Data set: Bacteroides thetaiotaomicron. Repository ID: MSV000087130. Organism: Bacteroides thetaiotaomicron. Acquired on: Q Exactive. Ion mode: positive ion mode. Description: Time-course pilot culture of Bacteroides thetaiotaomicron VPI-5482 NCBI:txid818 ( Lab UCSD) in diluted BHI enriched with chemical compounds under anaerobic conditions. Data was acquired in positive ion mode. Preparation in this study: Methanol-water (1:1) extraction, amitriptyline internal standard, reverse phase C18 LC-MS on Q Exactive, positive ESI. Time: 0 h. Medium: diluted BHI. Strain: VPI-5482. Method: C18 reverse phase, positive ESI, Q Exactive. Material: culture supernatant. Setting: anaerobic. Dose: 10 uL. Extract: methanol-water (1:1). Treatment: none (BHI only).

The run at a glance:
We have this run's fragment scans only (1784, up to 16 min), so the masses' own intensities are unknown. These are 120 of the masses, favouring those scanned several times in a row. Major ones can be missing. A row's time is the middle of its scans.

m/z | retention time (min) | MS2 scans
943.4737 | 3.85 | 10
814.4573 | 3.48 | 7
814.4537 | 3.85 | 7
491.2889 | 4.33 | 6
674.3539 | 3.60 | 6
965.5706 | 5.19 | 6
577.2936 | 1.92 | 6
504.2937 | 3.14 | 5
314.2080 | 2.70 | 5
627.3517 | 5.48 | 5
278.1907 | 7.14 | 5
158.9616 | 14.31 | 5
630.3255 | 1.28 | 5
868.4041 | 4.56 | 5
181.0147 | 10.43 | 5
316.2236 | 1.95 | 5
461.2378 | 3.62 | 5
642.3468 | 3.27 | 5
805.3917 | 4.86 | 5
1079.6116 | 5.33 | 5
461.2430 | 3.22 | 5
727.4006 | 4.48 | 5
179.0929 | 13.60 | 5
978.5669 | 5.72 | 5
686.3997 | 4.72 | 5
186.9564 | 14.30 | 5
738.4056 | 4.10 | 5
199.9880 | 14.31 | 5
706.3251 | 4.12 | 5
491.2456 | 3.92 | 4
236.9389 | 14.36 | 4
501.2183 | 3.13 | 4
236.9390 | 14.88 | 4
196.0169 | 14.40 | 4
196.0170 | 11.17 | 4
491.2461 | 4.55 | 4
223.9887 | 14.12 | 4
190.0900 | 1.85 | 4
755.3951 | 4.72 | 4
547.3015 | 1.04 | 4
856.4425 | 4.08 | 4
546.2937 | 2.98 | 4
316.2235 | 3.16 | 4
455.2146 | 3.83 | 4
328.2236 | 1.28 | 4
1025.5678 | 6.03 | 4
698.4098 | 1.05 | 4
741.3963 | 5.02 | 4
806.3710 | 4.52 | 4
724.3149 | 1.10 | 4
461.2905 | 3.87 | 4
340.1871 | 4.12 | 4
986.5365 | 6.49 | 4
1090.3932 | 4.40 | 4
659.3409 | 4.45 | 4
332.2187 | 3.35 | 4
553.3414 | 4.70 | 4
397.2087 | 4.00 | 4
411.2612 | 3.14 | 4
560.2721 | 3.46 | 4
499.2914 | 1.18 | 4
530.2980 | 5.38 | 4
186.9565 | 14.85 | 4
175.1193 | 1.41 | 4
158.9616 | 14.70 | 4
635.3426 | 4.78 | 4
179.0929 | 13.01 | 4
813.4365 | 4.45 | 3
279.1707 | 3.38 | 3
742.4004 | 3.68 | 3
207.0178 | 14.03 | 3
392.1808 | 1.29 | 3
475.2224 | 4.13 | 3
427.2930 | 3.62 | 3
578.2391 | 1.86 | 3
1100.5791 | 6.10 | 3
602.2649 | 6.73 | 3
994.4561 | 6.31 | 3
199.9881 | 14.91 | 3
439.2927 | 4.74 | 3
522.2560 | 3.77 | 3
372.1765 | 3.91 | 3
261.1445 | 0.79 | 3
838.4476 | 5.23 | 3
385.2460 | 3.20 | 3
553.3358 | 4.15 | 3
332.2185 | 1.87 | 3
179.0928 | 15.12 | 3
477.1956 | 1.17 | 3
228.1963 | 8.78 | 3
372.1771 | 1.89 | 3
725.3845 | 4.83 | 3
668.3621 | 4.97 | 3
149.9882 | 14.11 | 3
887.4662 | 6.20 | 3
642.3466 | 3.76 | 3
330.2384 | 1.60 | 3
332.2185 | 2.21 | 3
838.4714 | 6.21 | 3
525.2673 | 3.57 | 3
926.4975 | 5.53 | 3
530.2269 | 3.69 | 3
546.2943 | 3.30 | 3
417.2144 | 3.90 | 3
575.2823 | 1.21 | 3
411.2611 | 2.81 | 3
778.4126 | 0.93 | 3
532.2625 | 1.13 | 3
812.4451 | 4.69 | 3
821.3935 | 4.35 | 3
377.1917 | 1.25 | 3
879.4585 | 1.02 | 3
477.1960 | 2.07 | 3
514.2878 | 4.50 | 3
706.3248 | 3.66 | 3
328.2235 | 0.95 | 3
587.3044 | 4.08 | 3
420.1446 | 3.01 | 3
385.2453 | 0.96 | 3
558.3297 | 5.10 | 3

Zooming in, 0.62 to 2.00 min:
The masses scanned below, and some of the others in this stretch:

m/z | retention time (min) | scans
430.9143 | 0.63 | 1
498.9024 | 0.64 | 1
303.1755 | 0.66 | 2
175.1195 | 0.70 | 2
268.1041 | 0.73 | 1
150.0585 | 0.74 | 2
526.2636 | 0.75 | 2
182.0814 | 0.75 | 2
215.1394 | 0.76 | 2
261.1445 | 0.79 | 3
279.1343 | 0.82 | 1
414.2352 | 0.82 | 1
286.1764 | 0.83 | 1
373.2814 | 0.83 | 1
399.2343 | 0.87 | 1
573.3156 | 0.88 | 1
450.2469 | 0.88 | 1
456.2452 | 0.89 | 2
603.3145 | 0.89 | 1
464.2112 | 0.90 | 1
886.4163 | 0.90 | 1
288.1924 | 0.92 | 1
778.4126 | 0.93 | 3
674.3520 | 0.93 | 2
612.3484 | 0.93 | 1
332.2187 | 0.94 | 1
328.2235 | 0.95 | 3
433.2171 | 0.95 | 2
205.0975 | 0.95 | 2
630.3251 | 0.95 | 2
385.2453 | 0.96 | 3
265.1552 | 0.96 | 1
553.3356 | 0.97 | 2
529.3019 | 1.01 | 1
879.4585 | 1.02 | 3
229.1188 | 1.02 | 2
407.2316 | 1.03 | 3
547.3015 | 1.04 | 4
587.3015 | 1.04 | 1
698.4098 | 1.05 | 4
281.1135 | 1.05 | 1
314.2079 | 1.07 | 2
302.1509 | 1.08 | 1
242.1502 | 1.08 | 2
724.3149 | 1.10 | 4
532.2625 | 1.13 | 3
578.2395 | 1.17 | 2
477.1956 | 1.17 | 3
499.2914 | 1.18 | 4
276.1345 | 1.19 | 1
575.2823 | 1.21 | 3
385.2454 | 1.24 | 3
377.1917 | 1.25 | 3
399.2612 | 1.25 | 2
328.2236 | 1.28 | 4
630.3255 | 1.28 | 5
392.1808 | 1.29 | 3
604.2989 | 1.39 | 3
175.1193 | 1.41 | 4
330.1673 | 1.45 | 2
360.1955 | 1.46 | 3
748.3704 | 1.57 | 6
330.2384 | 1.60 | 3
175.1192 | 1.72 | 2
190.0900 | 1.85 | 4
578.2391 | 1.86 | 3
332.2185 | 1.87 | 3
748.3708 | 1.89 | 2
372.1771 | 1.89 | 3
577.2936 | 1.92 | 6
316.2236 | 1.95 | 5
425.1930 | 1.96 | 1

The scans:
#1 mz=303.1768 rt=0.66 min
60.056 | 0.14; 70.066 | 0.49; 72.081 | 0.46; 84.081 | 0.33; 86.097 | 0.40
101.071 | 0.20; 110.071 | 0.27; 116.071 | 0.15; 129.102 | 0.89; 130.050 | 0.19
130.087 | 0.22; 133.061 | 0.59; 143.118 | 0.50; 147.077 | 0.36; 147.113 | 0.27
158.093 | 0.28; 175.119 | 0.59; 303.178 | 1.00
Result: Best ion formula, uncertain: C11H23N6O4+. This scan alone may not settle the call.
Peak formulas, by exact mass: 70.066 C4H8N+; 72.081 C4H10N+; 84.081 C5H10N+; 86.097 C5H12N+; 101.071 C4H9N2O+; 110.071 C5H8N3+; 116.071 C5H10NO2+; 129.102 C6H13N2O+; 130.050 C5H8NO3+; 130.087 C6H12NO2+; 133.061 C4H9N2O3+; 143.118 C7H15N2O+; 147.077 C5H11N2O3+; 147.113 C6H15N2O2+; 158.093 C6H12N3O2+; 175.119 C6H15N4O2+; 303.178 C11H23N6O4+ precursor

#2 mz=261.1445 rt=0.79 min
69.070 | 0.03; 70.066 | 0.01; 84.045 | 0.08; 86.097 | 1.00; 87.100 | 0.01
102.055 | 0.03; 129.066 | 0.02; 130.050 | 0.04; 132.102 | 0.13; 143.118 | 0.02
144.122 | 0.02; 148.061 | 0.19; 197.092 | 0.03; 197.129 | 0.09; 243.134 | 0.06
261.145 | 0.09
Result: Likely Leu-Glu, CC(C)CC(N)C(=O)NC(CCC(=O)O)C(=O)O or a close isomer (C11H20N2O5, [M+H]+). Class: Carboxylic acids and derivatives.
Peak formulas, by exact mass: 84.045 C4H6NO+; 86.097 C5H12N+; 132.102 C6H14NO2+; 148.061 C5H10NO4+; 197.129 C10H17N2O2+; 243.134 C11H19N2O4+; 261.145 C11H21N2O5+ precursor

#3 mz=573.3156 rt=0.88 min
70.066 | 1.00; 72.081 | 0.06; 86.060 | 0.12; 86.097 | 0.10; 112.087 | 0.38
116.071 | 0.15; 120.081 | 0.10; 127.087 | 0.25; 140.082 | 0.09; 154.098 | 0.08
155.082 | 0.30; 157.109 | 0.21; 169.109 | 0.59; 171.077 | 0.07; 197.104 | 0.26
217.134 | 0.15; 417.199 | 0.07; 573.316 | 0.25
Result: [M+H]+ of C27H40N8O6; a weak lead is NC(N)=NCCCC(N)C(=O)NCC(=O)N1CCCC1C(=O)NC(Cc1ccccc1)C(=O)N1CCCC1C(=O)O or something close to it.
Peak formulas, by exact mass: 70.066 C4H8N+; 72.081 C4H10N+; 86.060 C4H8NO+; 86.097 C5H12N+; 112.087 C5H10N3+; 116.071 C5H10NO2+; 120.081 C8H10N+; 127.087 C6H11N2O+; 140.082 C6H10N3O+; 154.098 C7H12N3O+; 155.082 C7H11N2O2+; 157.109 C6H13N4O+; 169.109 C7H13N4O+; 171.077 C7H11N2O3+; 197.104 C8H13N4O2+; 217.134 C13H17N2O+; 417.199 C18H25N8O4+; 573.316 C27H41N8O6+ precursor
Possible structures for C27H40N8O6 [M+H]+ (probability): NC(N)=NCCCC(N)C(=O)NCC(=O)N1CCCC1C(=O)NC(Cc1ccccc1)C(=O)N1CCCC1C(=O)O, p=0.42; none of these, p=0.58

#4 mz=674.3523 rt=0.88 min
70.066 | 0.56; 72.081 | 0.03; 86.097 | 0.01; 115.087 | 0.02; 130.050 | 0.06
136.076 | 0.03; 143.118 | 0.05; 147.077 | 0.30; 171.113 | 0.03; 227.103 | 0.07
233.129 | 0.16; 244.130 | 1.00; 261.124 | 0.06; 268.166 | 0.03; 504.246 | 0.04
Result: [M+H]+ of C32H47N7O9; a weak lead is CC(N)C(=O)NC(C(=O)N1CCCC1C(=O)NC(Cc1ccc(O)cc1)C(=O)N1CCCC1C(=O)NC(CCC(N)=O)C(=O)O)C(C)C or something close to it. Class: Carboxylic acids and derivatives.
Peak formulas, by exact mass: 70.066 C4H8N+; 130.050 C5H8NO3+; 143.118 C7H15N2O+; 147.077 C5H11N2O3+; 227.103 C10H15N2O4+; 233.129 C13H17N2O2+; 244.130 C10H18N3O4+; 261.124 C14H17N2O3+

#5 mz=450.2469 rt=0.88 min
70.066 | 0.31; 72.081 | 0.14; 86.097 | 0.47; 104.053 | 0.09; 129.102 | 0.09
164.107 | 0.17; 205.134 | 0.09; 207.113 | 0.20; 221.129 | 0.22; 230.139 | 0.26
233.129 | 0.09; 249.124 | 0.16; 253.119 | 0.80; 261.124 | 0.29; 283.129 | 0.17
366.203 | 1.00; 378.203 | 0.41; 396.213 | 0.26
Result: Likely magnesium adduct ion: MgC18H39N4O5Cl+.

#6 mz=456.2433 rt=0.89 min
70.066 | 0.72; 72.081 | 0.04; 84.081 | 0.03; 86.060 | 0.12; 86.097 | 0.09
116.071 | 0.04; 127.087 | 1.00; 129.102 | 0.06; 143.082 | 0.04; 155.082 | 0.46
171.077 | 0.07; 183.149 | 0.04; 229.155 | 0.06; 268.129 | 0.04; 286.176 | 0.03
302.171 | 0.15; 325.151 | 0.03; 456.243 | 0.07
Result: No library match. Formula: undetermined. Fragments with one fitting formula: 171.077 C7H11N2O3+, 155.082 C7H11N2O2+, 129.102 C6H13N2O+, 127.087 C6H11N2O+, 86.097 C5H12N+, 86.060 C4H8NO+, 70.066 C4H8N+.

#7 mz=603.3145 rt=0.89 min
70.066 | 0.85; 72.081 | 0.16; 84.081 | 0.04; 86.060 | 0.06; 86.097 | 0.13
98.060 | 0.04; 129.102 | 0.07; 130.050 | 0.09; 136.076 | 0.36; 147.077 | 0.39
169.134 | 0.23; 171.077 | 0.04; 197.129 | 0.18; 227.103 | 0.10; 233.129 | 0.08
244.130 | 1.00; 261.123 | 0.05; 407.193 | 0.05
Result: Likely CC(C)C(N)C(=O)N1CCCC1C(=O)NC(Cc1ccc(O)cc1)C(=O)N1CCCC1C(=O)NC(CCC(N)=O)C(=O)O or a close isomer (C29H42N6O8, [M+H]+). Class: Polypeptides.
Peak formulas, by exact mass: 70.066 C4H8N+; 72.081 C4H10N+; 84.081 C5H10N+; 86.060 C4H8NO+; 86.097 C5H12N+; 98.060 C5H8NO+; 129.102 C6H13N2O+; 130.050 C5H8NO3+; 136.076 C8H10NO+; 147.077 C5H11N2O3+; 169.134 C9H17N2O+; 171.077 C7H11N2O3+; 197.129 C10H17N2O2+; 227.103 C10H15N2O4+; 233.129 C13H17N2O2+; 244.130 C10H18N3O4+; 261.123 C14H17N2O3+; 407.193 C19H27N4O6+

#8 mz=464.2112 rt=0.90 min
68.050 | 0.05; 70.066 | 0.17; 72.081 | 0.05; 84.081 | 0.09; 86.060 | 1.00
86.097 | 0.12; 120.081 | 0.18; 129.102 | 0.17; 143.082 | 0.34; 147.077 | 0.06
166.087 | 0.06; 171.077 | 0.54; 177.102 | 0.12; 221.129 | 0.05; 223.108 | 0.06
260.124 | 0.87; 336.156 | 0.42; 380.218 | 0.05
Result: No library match. Formula: undetermined. Fragments with one fitting formula: 171.077 C7H11N2O3+, 147.077 C5H11N2O3+, 143.082 C6H11N2O2+, 129.102 C6H13N2O+, 120.081 C8H10N+, 86.097 C5H12N+, 86.060 C4H8NO+, 84.081 C5H10N+, 70.066 C4H8N+, 68.050 C4H6N+.

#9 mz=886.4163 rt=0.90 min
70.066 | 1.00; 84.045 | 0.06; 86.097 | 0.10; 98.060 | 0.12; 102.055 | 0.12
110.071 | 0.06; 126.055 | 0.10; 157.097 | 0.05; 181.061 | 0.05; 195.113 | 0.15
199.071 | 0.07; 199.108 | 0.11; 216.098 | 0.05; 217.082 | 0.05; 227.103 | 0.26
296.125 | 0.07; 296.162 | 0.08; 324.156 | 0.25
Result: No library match. Formula: undetermined. Fragments with one fitting formula: 126.055 C6H8NO2+, 110.071 C5H8N3+, 102.055 C4H8NO2+, 98.060 C5H8NO+, 86.097 C5H12N+, 84.045 C4H6NO+, 70.066 C4H8N+.

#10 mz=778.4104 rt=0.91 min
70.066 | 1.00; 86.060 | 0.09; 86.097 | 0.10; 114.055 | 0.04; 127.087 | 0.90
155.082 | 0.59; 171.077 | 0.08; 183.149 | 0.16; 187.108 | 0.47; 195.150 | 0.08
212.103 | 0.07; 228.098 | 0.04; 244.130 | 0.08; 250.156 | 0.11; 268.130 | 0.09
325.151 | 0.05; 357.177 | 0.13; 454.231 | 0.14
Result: Ion C35H56N9O11+, likely [M+H]+ of C35H55N9O11; structure open. Class: Polypeptides.
Peak formulas, by exact mass: 70.066 C4H8N+; 86.060 C4H8NO+; 86.097 C5H12N+; 127.087 C6H11N2O+; 155.082 C7H11N2O2+; 171.077 C7H11N2O3+; 183.149 C10H19N2O+; 187.108 C8H15N2O3+; 195.150 C11H19N2O+; 212.103 C9H14N3O3+; 244.130 C10H18N3O4+; 250.156 C13H20N3O2+; 268.130 C12H18N3O4+
Possible structures for C35H55N9O11 [M+H]+ (probability): CC(C)CC(NC(=O)C1CCCN1C(=O)CN)C(=O)NCC(=O)N1CCCC1C(=O)N1CC(O)CC1C(=O)NCC(=O)N1CCCC1C(=O)NC(C)C(=O)O (in silico), p=0.11; none of these, p=0.89

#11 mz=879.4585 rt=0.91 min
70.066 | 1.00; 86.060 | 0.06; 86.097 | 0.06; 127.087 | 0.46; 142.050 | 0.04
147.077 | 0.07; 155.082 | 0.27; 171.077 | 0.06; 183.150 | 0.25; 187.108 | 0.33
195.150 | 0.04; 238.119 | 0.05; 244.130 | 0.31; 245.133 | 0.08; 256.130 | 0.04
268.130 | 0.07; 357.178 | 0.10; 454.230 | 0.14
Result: Best ion formula, uncertain: C39H63N10O13+.
Peak formulas, by exact mass: 70.066 C4H8N+; 86.060 C4H8NO+; 86.097 C5H12N+; 127.087 C6H11N2O+; 147.077 C5H11N2O3+; 155.082 C7H11N2O2+; 171.077 C7H11N2O3+; 183.150 C10H19N2O+; 187.108 C8H15N2O3+; 195.150 C11H19N2O+; 238.119 C11H16N3O3+; 244.130 C10H18N3O4+; 256.130 C11H18N3O4+; 268.130 C12H18N3O4+

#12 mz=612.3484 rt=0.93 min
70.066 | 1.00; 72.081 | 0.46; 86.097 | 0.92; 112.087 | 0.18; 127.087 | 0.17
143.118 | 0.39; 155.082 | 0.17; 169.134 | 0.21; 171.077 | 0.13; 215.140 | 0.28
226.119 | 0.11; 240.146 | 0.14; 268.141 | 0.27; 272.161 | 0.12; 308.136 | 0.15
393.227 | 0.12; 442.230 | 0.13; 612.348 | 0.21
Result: Ion C26H46N9O8+, likely [M+H]+ of C26H45N9O8; structure open.
Peak formulas, by exact mass: 70.066 C4H8N+; 72.081 C4H10N+; 86.097 C5H12N+; 112.087 C5H10N3+; 127.087 C6H11N2O+; 143.118 C7H15N2O+; 155.082 C7H11N2O2+; 169.134 C9H17N2O+; 171.077 C7H11N2O3+; 215.140 C10H19N2O3+; 226.119 C10H16N3O3+; 240.146 C10H18N5O2+; 268.141 C11H18N5O3+; 272.161 C12H22N3O4+; 308.136 C13H18N5O4+; 442.230 C19H32N5O7+; 612.348 C26H46N9O8+ precursor

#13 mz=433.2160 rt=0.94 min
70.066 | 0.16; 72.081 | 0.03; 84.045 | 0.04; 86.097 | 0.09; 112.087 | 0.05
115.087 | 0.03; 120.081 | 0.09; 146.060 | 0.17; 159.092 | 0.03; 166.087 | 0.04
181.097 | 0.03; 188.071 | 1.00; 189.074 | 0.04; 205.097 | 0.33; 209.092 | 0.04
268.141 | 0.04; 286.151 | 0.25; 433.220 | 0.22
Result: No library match. Formula: undetermined. Fragments with one fitting formula: 120.081 C8H10N+, 86.097 C5H12N+, 70.066 C4H8N+.

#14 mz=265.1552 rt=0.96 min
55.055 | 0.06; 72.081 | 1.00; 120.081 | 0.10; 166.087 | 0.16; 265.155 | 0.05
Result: Likely Valylphenylalanine, CC(C)C(N)C(=O)NC(Cc1ccccc1)C(=O)O or a close isomer (C14H20N2O3, [M+H]+). Class: Carboxylic acids and derivatives.
Peak formulas, by exact mass: 55.055 C4H7+; 72.081 C4H10N+; 120.081 C8H10N+; 166.087 C9H12NO2+; 265.155 C14H21N2O3+ precursor

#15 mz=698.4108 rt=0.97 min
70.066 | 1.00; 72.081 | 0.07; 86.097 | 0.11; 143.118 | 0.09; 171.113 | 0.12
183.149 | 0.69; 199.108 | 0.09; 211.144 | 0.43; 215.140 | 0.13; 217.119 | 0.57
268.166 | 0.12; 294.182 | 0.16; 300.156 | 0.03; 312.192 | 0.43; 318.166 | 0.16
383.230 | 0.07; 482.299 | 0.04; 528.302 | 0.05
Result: Ion C32H56N7O10+, likely [M+H]+ of C32H55N7O10; structure open.
Peak formulas, by exact mass: 70.066 C4H8N+; 72.081 C4H10N+; 86.097 C5H12N+; 143.118 C7H15N2O+; 171.113 C8H15N2O2+; 183.149 C10H19N2O+; 199.108 C9H15N2O3+; 211.144 C11H19N2O2+; 215.140 C10H19N2O3+; 217.119 C9H17N2O4+; 268.166 C13H22N3O3+; 294.182 C15H24N3O3+; 312.192 C15H26N3O4+; 318.166 C13H24N3O6+; 383.230 C18H31N4O5+; 482.299 C23H40N5O6+; 528.302 C24H42N5O8+

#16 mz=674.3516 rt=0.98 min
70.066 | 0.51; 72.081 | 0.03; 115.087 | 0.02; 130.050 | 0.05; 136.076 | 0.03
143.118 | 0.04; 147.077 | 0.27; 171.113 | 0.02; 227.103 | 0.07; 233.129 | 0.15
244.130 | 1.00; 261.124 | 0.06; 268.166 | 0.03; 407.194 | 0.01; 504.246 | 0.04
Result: [M+H]+ of C32H47N7O9; a weak lead is CC(N)C(=O)NC(C(=O)N1CCCC1C(=O)NC(Cc1ccc(O)cc1)C(=O)N1CCCC1C(=O)NC(CCC(N)=O)C(=O)O)C(C)C or something close to it. Class: Carboxylic acids and derivatives.
Peak formulas, by exact mass: 70.066 C4H8N+; 130.050 C5H8NO3+; 143.118 C7H15N2O+; 147.077 C5H11N2O3+; 227.103 C10H15N2O4+; 233.129 C13H17N2O2+; 244.130 C10H18N3O4+; 261.124 C14H17N2O3+

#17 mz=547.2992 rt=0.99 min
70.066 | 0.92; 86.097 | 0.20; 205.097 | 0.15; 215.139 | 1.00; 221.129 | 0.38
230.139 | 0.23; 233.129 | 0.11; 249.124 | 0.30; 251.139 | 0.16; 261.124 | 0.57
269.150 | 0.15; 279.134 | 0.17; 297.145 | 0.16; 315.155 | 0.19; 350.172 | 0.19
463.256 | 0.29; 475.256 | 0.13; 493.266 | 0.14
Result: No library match. Formula candidates: C24H43N4O10+ 0.12. Neutral losses: 3 H2O to 493.266. Fragments with one fitting formula: 86.097 C5H12N+, 70.066 C4H8N+.

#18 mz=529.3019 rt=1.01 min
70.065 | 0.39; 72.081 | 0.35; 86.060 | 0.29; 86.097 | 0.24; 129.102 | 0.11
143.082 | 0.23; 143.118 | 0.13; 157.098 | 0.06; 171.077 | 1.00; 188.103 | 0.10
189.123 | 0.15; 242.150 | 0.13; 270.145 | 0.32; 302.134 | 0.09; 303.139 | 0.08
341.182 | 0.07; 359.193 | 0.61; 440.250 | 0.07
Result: Comes out with scan 14, and together they fit one molecule, C14H20N2O3, as [M+H]+ there and [2M+H]+ here. Without that clue: Ion C23H41N6O8+, likely [M+H]+ of C23H40N6O8; structure open. Class: Carboxylic acids and derivatives.
Peak formulas, by exact mass: 70.065 C4H8N+; 72.081 C4H10N+; 86.060 C4H8NO+; 86.097 C5H12N+; 129.102 C6H13N2O+; 143.082 C6H11N2O2+; 143.118 C7H15N2O+; 157.098 C7H13N2O2+; 171.077 C7H11N2O3+; 188.103 C7H14N3O3+; 189.123 C8H17N2O3+; 242.150 C11H20N3O3+; 270.145 C12H20N3O4+; 302.134 C12H20N3O6+; 341.182 C15H25N4O5+; 359.193 C15H27N4O6+; 440.250 C20H34N5O6+

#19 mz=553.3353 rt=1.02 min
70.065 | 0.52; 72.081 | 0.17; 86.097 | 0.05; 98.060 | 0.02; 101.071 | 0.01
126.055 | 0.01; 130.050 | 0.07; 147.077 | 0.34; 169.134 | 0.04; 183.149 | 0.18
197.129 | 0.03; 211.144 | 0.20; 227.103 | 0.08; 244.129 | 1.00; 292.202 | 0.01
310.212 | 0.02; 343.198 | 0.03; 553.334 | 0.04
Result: [M+H]+ of C26H44N6O7; a weak lead is CC(C)CC(N)C(=O)N1CCCC1C(=O)NC(C(=O)N1CCCC1C(=O)NC(CCC(N)=O)C(=O)O)C(C)C or something close to it.
Peak formulas, by exact mass: 70.065 C4H8N+; 72.081 C4H10N+; 86.097 C5H12N+; 130.050 C5H8NO3+; 147.077 C5H11N2O3+; 169.134 C9H17N2O+; 183.149 C10H19N2O+; 211.144 C11H19N2O2+; 227.103 C10H15N2O4+; 244.129 C10H18N3O4+; 553.334 C26H45N6O7+ precursor

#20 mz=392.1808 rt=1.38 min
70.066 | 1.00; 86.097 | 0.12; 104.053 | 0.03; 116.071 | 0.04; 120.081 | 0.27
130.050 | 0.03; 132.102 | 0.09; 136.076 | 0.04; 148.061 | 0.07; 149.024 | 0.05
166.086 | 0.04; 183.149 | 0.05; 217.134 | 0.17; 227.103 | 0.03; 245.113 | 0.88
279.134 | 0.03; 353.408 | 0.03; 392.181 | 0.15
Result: Ion C19H26N3O6+, likely [M+H]+ of C19H25N3O6; structure open.
Peak formulas, by exact mass: 70.066 C4H8N+; 86.097 C5H12N+; 120.081 C8H10N+; 132.102 C6H14NO2+; 148.061 C5H10NO4+; 149.024 C8H5O3+; 183.149 C10H19N2O+; 217.134 C13H17N2O+; 245.113 C10H17N2O5+; 392.181 C19H26N3O6+ precursor
Possible structures for C19H25N3O6 [M+H]+ (probability): Pro-Phe-Glu, O=C(O)CCC(NC(=O)C(Cc1ccccc1)NC(=O)C1CCCN1)C(=O)O, p=0.09; Pro-Glu-Phe, O=C(O)CCC(NC(=O)C1CCCN1)C(=O)NC(Cc1ccccc1)C(=O)O, p=0.09; COC(=O)C(CC(=O)O)NC(=O)C1CCCN1C(=O)C(N)Cc1ccccc1 (in silico), p=0.03; none of these, p=0.79

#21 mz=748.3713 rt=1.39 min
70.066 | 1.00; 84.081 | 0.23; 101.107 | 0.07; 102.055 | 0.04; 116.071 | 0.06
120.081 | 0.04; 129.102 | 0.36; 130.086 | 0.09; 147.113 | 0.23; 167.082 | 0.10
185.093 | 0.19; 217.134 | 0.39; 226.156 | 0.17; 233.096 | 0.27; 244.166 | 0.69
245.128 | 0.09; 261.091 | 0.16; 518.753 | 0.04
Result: Likely CSCCC(NC(=O)C(N)CCC(=O)O)C(=O)N1CCCC1C(=O)NC(Cc1ccccc1)C(=O)N1CCCC1C(=O)NC(CCCCN)C(=O)O or a close isomer (C35H53N7O9S, [M+H]+). Class: Polypeptides.
Peak formulas, by exact mass: 70.066 C4H8N+; 84.081 C5H10N+; 101.107 C5H13N2+; 102.055 C4H8NO2+; 116.071 C5H10NO2+; 120.081 C8H10N+; 129.102 C6H13N2O+; 130.086 C6H12NO2+; 147.113 C6H15N2O2+; 167.082 C8H11N2O2+; 185.093 C8H13N2O3+; 217.134 C13H17N2O+; 226.156 C11H20N3O2+; 244.166 C11H22N3O3+; 245.128 C14H17N2O2+

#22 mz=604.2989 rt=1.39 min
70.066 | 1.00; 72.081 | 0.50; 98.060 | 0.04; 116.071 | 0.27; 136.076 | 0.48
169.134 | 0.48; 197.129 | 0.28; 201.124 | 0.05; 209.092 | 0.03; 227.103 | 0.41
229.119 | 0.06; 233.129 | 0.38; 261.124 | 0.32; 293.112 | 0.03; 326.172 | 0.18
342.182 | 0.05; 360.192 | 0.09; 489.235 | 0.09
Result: Likely beta-casochemotide-1, CC(C)C(NC(=O)C1CCCN1C(=O)C(N)Cc1ccc(O)cc1)C(=O)NC(CCC(=O)O)C(=O)N1CCCC1C(=O)O or a close isomer (C29H41N5O9, [M+H]+). Class: Polypeptides.
Peak formulas, by exact mass: 70.066 C4H8N+; 72.081 C4H10N+; 116.071 C5H10NO2+; 136.076 C8H10NO+; 169.134 C9H17N2O+; 197.129 C10H17N2O2+; 201.124 C9H17N2O3+; 227.103 C10H15N2O4+; 229.119 C10H17N2O4+; 233.129 C13H17N2O2+; 261.124 C14H17N2O3+; 326.172 C15H24N3O5+; 342.182 C19H24N3O3+; 360.192 C19H26N3O4+; 489.235 C24H33N4O7+

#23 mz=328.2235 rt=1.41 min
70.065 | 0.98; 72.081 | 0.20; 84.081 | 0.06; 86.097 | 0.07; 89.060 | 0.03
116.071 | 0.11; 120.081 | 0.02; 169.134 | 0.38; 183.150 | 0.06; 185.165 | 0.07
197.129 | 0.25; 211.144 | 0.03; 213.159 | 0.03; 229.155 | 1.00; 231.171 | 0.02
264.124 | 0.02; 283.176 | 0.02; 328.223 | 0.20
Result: [M+H]+ of C16H29N3O4; a weak lead is Diprotin B, CC(C)CC(NC(=O)C1CCCN1C(=O)C(N)C(C)C)C(=O)O or something close to it. Class: Carboxylic acids and derivatives.
Peak formulas, by exact mass: 70.065 C4H8N+; 72.081 C4H10N+; 84.081 C5H10N+; 86.097 C5H12N+; 116.071 C5H10NO2+; 169.134 C9H17N2O+; 183.150 C10H19N2O+; 185.165 C10H21N2O+; 197.129 C10H17N2O2+; 229.155 C11H21N2O3+; 328.223 C16H30N3O4+ precursor
Possible structures for C16H29N3O4 [M+H]+ (probability): Diprotin B, CC(C)CC(NC(=O)C1CCCN1C(=O)C(N)C(C)C)C(=O)O, p=0.30; CCC(C)C(NC(=O)C1CCCN1C(=O)C(N)C(C)C)C(=O)O, p=0.11; none of these, p=0.59

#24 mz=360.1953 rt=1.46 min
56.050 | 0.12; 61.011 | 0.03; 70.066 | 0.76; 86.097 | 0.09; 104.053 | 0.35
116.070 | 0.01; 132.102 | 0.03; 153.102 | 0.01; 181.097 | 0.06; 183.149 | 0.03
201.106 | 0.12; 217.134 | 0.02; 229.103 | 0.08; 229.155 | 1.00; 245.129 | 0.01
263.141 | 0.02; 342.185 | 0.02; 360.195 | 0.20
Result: Ion C16H30N3O4S+, likely [M+H]+ of C16H29N3O4S; structure open. Class: Carboxylic acids and derivatives.
Peak formulas, by exact mass: 56.050 C3H6N+; 70.066 C4H8N+; 86.097 C5H12N+; 104.053 C4H10NS+; 181.097 C9H13N2O2+; 201.106 C9H17N2OS+; 229.155 C11H21N2O3+; 360.195 C16H30N3O4S+ precursor
Possible structures for C16H29N3O4S [M+H]+ (probability): Met-Pro-Leu, CSCCC(N)C(=O)N1CCCC1C(=O)NC(CC(C)C)C(=O)O, p=0.20; Met-Pro-Ile, CCC(C)C(NC(=O)C1CCCN1C(=O)C(N)CCSC)C(=O)O, p=0.17; none of these, p=0.63

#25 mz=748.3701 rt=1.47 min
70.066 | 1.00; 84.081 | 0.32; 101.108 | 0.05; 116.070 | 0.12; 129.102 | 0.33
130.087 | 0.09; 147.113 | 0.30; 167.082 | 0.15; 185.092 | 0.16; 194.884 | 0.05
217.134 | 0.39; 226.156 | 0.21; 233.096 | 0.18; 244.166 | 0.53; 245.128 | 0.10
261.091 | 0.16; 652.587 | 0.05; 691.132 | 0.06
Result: Likely CSCCC(NC(=O)C(N)CCC(=O)O)C(=O)N1CCCC1C(=O)NC(Cc1ccccc1)C(=O)N1CCCC1C(=O)NC(CCCCN)C(=O)O or a close isomer (C35H53N7O9S, [M+H]+). Class: Polypeptides.
Peak formulas, by exact mass: 70.066 C4H8N+; 84.081 C5H10N+; 101.108 C5H13N2+; 116.070 C5H10NO2+; 129.102 C6H13N2O+; 130.087 C6H12NO2+; 147.113 C6H15N2O2+; 167.082 C8H11N2O2+; 185.092 C8H13N2O3+; 217.134 C13H17N2O+; 226.156 C11H20N3O2+; 244.166 C11H22N3O3+; 245.128 C14H17N2O2+

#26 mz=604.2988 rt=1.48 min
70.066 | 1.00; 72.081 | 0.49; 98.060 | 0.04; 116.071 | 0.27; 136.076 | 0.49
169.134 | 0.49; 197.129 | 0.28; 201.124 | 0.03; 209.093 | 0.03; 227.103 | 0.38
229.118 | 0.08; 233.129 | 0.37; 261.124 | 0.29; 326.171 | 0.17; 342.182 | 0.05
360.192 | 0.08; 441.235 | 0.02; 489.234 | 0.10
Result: Likely beta-casochemotide-1, CC(C)C(NC(=O)C1CCCN1C(=O)C(N)Cc1ccc(O)cc1)C(=O)NC(CCC(=O)O)C(=O)N1CCCC1C(=O)O or a close isomer (C29H41N5O9, [M+H]+). Class: Polypeptides.
Peak formulas, by exact mass: 70.066 C4H8N+; 72.081 C4H10N+; 116.071 C5H10NO2+; 136.076 C8H10NO+; 169.134 C9H17N2O+; 197.129 C10H17N2O2+; 227.103 C10H15N2O4+; 229.118 C10H17N2O4+; 233.129 C13H17N2O2+; 261.124 C14H17N2O3+; 326.171 C15H24N3O5+; 342.182 C19H24N3O3+; 360.192 C19H26N3O4+; 489.234 C24H33N4O7+

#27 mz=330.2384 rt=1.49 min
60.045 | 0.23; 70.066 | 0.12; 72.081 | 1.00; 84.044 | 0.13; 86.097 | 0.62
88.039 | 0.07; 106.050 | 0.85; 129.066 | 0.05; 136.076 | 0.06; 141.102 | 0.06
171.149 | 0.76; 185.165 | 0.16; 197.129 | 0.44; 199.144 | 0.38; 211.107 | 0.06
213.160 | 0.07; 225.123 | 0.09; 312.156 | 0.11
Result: Best ion formula, uncertain: C16H32N3O4+. This scan alone may not settle the call.
Peak formulas, by exact mass: 60.045 C2H6NO+; 70.066 C4H8N+; 72.081 C4H10N+; 84.044 C4H6NO+; 86.097 C5H12N+; 88.039 C3H6NO2+; 106.050 C3H8NO3+; 129.066 C5H9N2O2+; 136.076 C8H10NO+; 141.102 C7H13N2O+; 171.149 C9H19N2O+; 185.165 C10H21N2O+; 197.129 C10H17N2O2+; 199.144 C10H19N2O2+; 213.160 C11H21N2O2+

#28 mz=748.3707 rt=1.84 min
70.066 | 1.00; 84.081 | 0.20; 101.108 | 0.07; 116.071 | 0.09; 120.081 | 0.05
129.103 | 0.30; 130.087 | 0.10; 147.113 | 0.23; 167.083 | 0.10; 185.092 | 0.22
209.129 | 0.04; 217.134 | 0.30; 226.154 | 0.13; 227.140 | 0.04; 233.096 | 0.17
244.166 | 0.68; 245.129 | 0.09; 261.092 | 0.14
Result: Likely CSCCC(NC(=O)C(N)CCC(=O)O)C(=O)N1CCCC1C(=O)NC(Cc1ccccc1)C(=O)N1CCCC1C(=O)NC(CCCCN)C(=O)O or a close isomer (C35H53N7O9S, [M+H]+). Class: Polypeptides.
Peak formulas, by exact mass: 70.066 C4H8N+; 84.081 C5H10N+; 101.108 C5H13N2+; 116.071 C5H10NO2+; 120.081 C8H10N+; 129.103 C6H13N2O+; 130.087 C6H12NO2+; 147.113 C6H15N2O2+; 167.083 C8H11N2O2+; 185.092 C8H13N2O3+; 209.129 C11H17N2O2+; 217.134 C13H17N2O+; 226.154 C9H18N6O+•; 244.166 C11H22N3O3+; 245.129 C14H17N2O2+

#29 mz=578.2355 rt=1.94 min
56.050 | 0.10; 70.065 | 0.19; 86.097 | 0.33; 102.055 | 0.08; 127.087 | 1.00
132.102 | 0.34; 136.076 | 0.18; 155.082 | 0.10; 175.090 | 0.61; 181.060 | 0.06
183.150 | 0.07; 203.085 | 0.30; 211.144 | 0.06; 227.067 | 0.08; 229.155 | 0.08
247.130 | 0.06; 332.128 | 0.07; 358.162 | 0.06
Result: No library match. Formula: undetermined. Fragments with one fitting formula: 155.082 C7H11N2O2+, 136.076 C8H10NO+, 132.102 C6H14NO2+, 127.087 C6H11N2O+, 102.055 C4H8NO2+, 86.097 C5H12N+, 70.065 C4H8N+, 56.050 C3H6N+.

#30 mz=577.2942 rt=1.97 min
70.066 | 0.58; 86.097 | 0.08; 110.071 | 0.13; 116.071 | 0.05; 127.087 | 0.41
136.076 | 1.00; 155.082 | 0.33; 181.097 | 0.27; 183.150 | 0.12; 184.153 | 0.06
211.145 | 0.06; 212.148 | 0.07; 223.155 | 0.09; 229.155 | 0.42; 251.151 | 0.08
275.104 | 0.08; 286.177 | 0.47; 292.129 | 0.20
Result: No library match. Formula: undetermined. Fragments with one fitting formula: 155.082 C7H11N2O2+, 136.076 C8H10NO+, 127.087 C6H11N2O+, 110.071 C5H8N3+, 86.097 C5H12N+, 70.066 C4H8N+.

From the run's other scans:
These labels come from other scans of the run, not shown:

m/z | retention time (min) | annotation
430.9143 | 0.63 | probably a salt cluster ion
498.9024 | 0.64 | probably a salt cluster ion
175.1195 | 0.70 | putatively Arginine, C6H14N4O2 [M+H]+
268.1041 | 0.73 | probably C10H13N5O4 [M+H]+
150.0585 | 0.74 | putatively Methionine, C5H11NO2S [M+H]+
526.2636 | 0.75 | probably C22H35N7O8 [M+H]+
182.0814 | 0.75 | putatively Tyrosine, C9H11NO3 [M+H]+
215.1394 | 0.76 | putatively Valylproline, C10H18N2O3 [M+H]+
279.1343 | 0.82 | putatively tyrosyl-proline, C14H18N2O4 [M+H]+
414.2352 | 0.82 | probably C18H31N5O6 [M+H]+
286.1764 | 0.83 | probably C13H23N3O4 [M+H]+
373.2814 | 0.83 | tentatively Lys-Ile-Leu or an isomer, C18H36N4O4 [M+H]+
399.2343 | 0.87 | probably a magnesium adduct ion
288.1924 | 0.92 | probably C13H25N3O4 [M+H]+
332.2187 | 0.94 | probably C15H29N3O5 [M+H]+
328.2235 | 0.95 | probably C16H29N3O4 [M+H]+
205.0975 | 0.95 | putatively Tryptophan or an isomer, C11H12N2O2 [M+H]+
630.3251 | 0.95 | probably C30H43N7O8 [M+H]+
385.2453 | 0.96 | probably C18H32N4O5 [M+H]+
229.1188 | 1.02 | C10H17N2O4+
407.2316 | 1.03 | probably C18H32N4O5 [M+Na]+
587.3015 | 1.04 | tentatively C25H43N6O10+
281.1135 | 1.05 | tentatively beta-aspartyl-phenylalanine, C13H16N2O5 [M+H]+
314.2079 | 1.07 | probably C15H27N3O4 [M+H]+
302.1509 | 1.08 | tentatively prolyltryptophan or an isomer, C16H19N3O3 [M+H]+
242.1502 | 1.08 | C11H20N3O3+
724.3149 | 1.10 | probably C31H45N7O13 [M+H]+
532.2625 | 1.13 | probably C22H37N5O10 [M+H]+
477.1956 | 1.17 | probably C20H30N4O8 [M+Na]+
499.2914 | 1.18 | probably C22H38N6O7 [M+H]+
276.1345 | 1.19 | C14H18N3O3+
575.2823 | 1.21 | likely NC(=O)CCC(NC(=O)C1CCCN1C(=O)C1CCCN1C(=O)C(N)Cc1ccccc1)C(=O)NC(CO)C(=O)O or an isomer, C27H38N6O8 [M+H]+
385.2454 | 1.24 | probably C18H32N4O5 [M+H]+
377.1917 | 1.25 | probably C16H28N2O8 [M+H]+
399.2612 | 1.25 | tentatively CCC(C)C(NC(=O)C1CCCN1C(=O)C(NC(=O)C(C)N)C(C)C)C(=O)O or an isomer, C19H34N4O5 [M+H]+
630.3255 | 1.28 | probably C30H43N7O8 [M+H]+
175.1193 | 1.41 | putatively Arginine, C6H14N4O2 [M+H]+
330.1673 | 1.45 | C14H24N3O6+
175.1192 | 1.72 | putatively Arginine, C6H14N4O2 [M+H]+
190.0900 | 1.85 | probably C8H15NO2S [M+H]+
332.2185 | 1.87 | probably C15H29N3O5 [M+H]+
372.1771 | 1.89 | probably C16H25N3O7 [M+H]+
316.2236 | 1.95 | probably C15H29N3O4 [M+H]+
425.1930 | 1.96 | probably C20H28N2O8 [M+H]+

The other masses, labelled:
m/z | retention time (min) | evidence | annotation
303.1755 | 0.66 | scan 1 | tentatively C11H23N6O4+
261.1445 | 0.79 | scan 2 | likely Leu-Glu or an isomer, C11H20N2O5 [M+H]+
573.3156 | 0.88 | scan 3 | tentatively NC(N)=NCCCC(N)C(=O)NCC(=O)N1CCCC1C(=O)NC(Cc1ccccc1)C(=O)N1CCCC1C(=O)O or an isomer, C27H40N8O6 [M+H]+
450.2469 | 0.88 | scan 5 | probably a magnesium adduct ion
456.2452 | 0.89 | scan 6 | unknown
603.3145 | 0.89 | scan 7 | likely CC(C)C(N)C(=O)N1CCCC1C(=O)NC(Cc1ccc(O)cc1)C(=O)N1CCCC1C(=O)NC(CCC(N)=O)C(=O)O or an isomer, C29H42N6O8 [M+H]+
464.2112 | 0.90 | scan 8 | unknown
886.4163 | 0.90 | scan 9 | unknown
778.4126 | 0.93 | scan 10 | probably C35H55N9O11 [M+H]+
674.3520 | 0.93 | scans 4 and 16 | tentatively CC(N)C(=O)NC(C(=O)N1CCCC1C(=O)NC(Cc1ccc(O)cc1)C(=O)N1CCCC1C(=O)NC(CCC(N)=O)C(=O)O)C(C)C or an isomer, C32H47N7O9 [M+H]+
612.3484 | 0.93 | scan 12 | probably C26H45N9O8 [M+H]+
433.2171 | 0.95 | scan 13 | unknown
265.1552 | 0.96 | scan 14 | likely Valylphenylalanine or an isomer, C14H20N2O3 [M+H]+
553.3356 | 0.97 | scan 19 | tentatively CC(C)CC(N)C(=O)N1CCCC1C(=O)NC(C(=O)N1CCCC1C(=O)NC(CCC(N)=O)C(=O)O)C(C)C or an isomer, C26H44N6O7 [M+H]+
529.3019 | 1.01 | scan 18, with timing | probably C23H40N6O8 [M+H]+, though it may just be [2M+H]+ of the molecule that gives 265.1552 (likely Valylphenylalanine or an isomer)
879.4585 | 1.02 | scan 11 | tentatively C39H63N10O13+
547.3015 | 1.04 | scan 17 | unknown
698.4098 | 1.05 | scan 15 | probably C32H55N7O10 [M+H]+
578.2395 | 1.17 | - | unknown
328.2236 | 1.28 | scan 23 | tentatively Diprotin B or an isomer, C16H29N3O4 [M+H]+
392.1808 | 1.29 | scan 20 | probably C19H25N3O6 [M+H]+
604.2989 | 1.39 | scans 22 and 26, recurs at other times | likely beta-casochemotide-1 or an isomer, C29H41N5O9 [M+H]+ (perhaps background, or a peak's tail)
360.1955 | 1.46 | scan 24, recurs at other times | probably C16H29N3O4S [M+H]+ (perhaps background, or a peak's tail)
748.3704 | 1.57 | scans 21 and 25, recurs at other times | likely CSCCC(NC(=O)C(N)CCC(=O)O)C(=O)N1CCCC1C(=O)NC(Cc1ccccc1)C(=O)N1CCCC1C(=O)NC(CCCCN)C(=O)O or an isomer, C35H53N7O9S [M+H]+ (perhaps background, or a peak's tail)
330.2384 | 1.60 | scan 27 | tentatively C16H32N3O4+
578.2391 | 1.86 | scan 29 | unknown
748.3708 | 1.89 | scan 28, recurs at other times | likely CSCCC(NC(=O)C(N)CCC(=O)O)C(=O)N1CCCC1C(=O)NC(Cc1ccccc1)C(=O)N1CCCC1C(=O)NC(CCCCN)C(=O)O or an isomer, C35H53N7O9S [M+H]+ (perhaps background, or a peak's tail)
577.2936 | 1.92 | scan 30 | unknown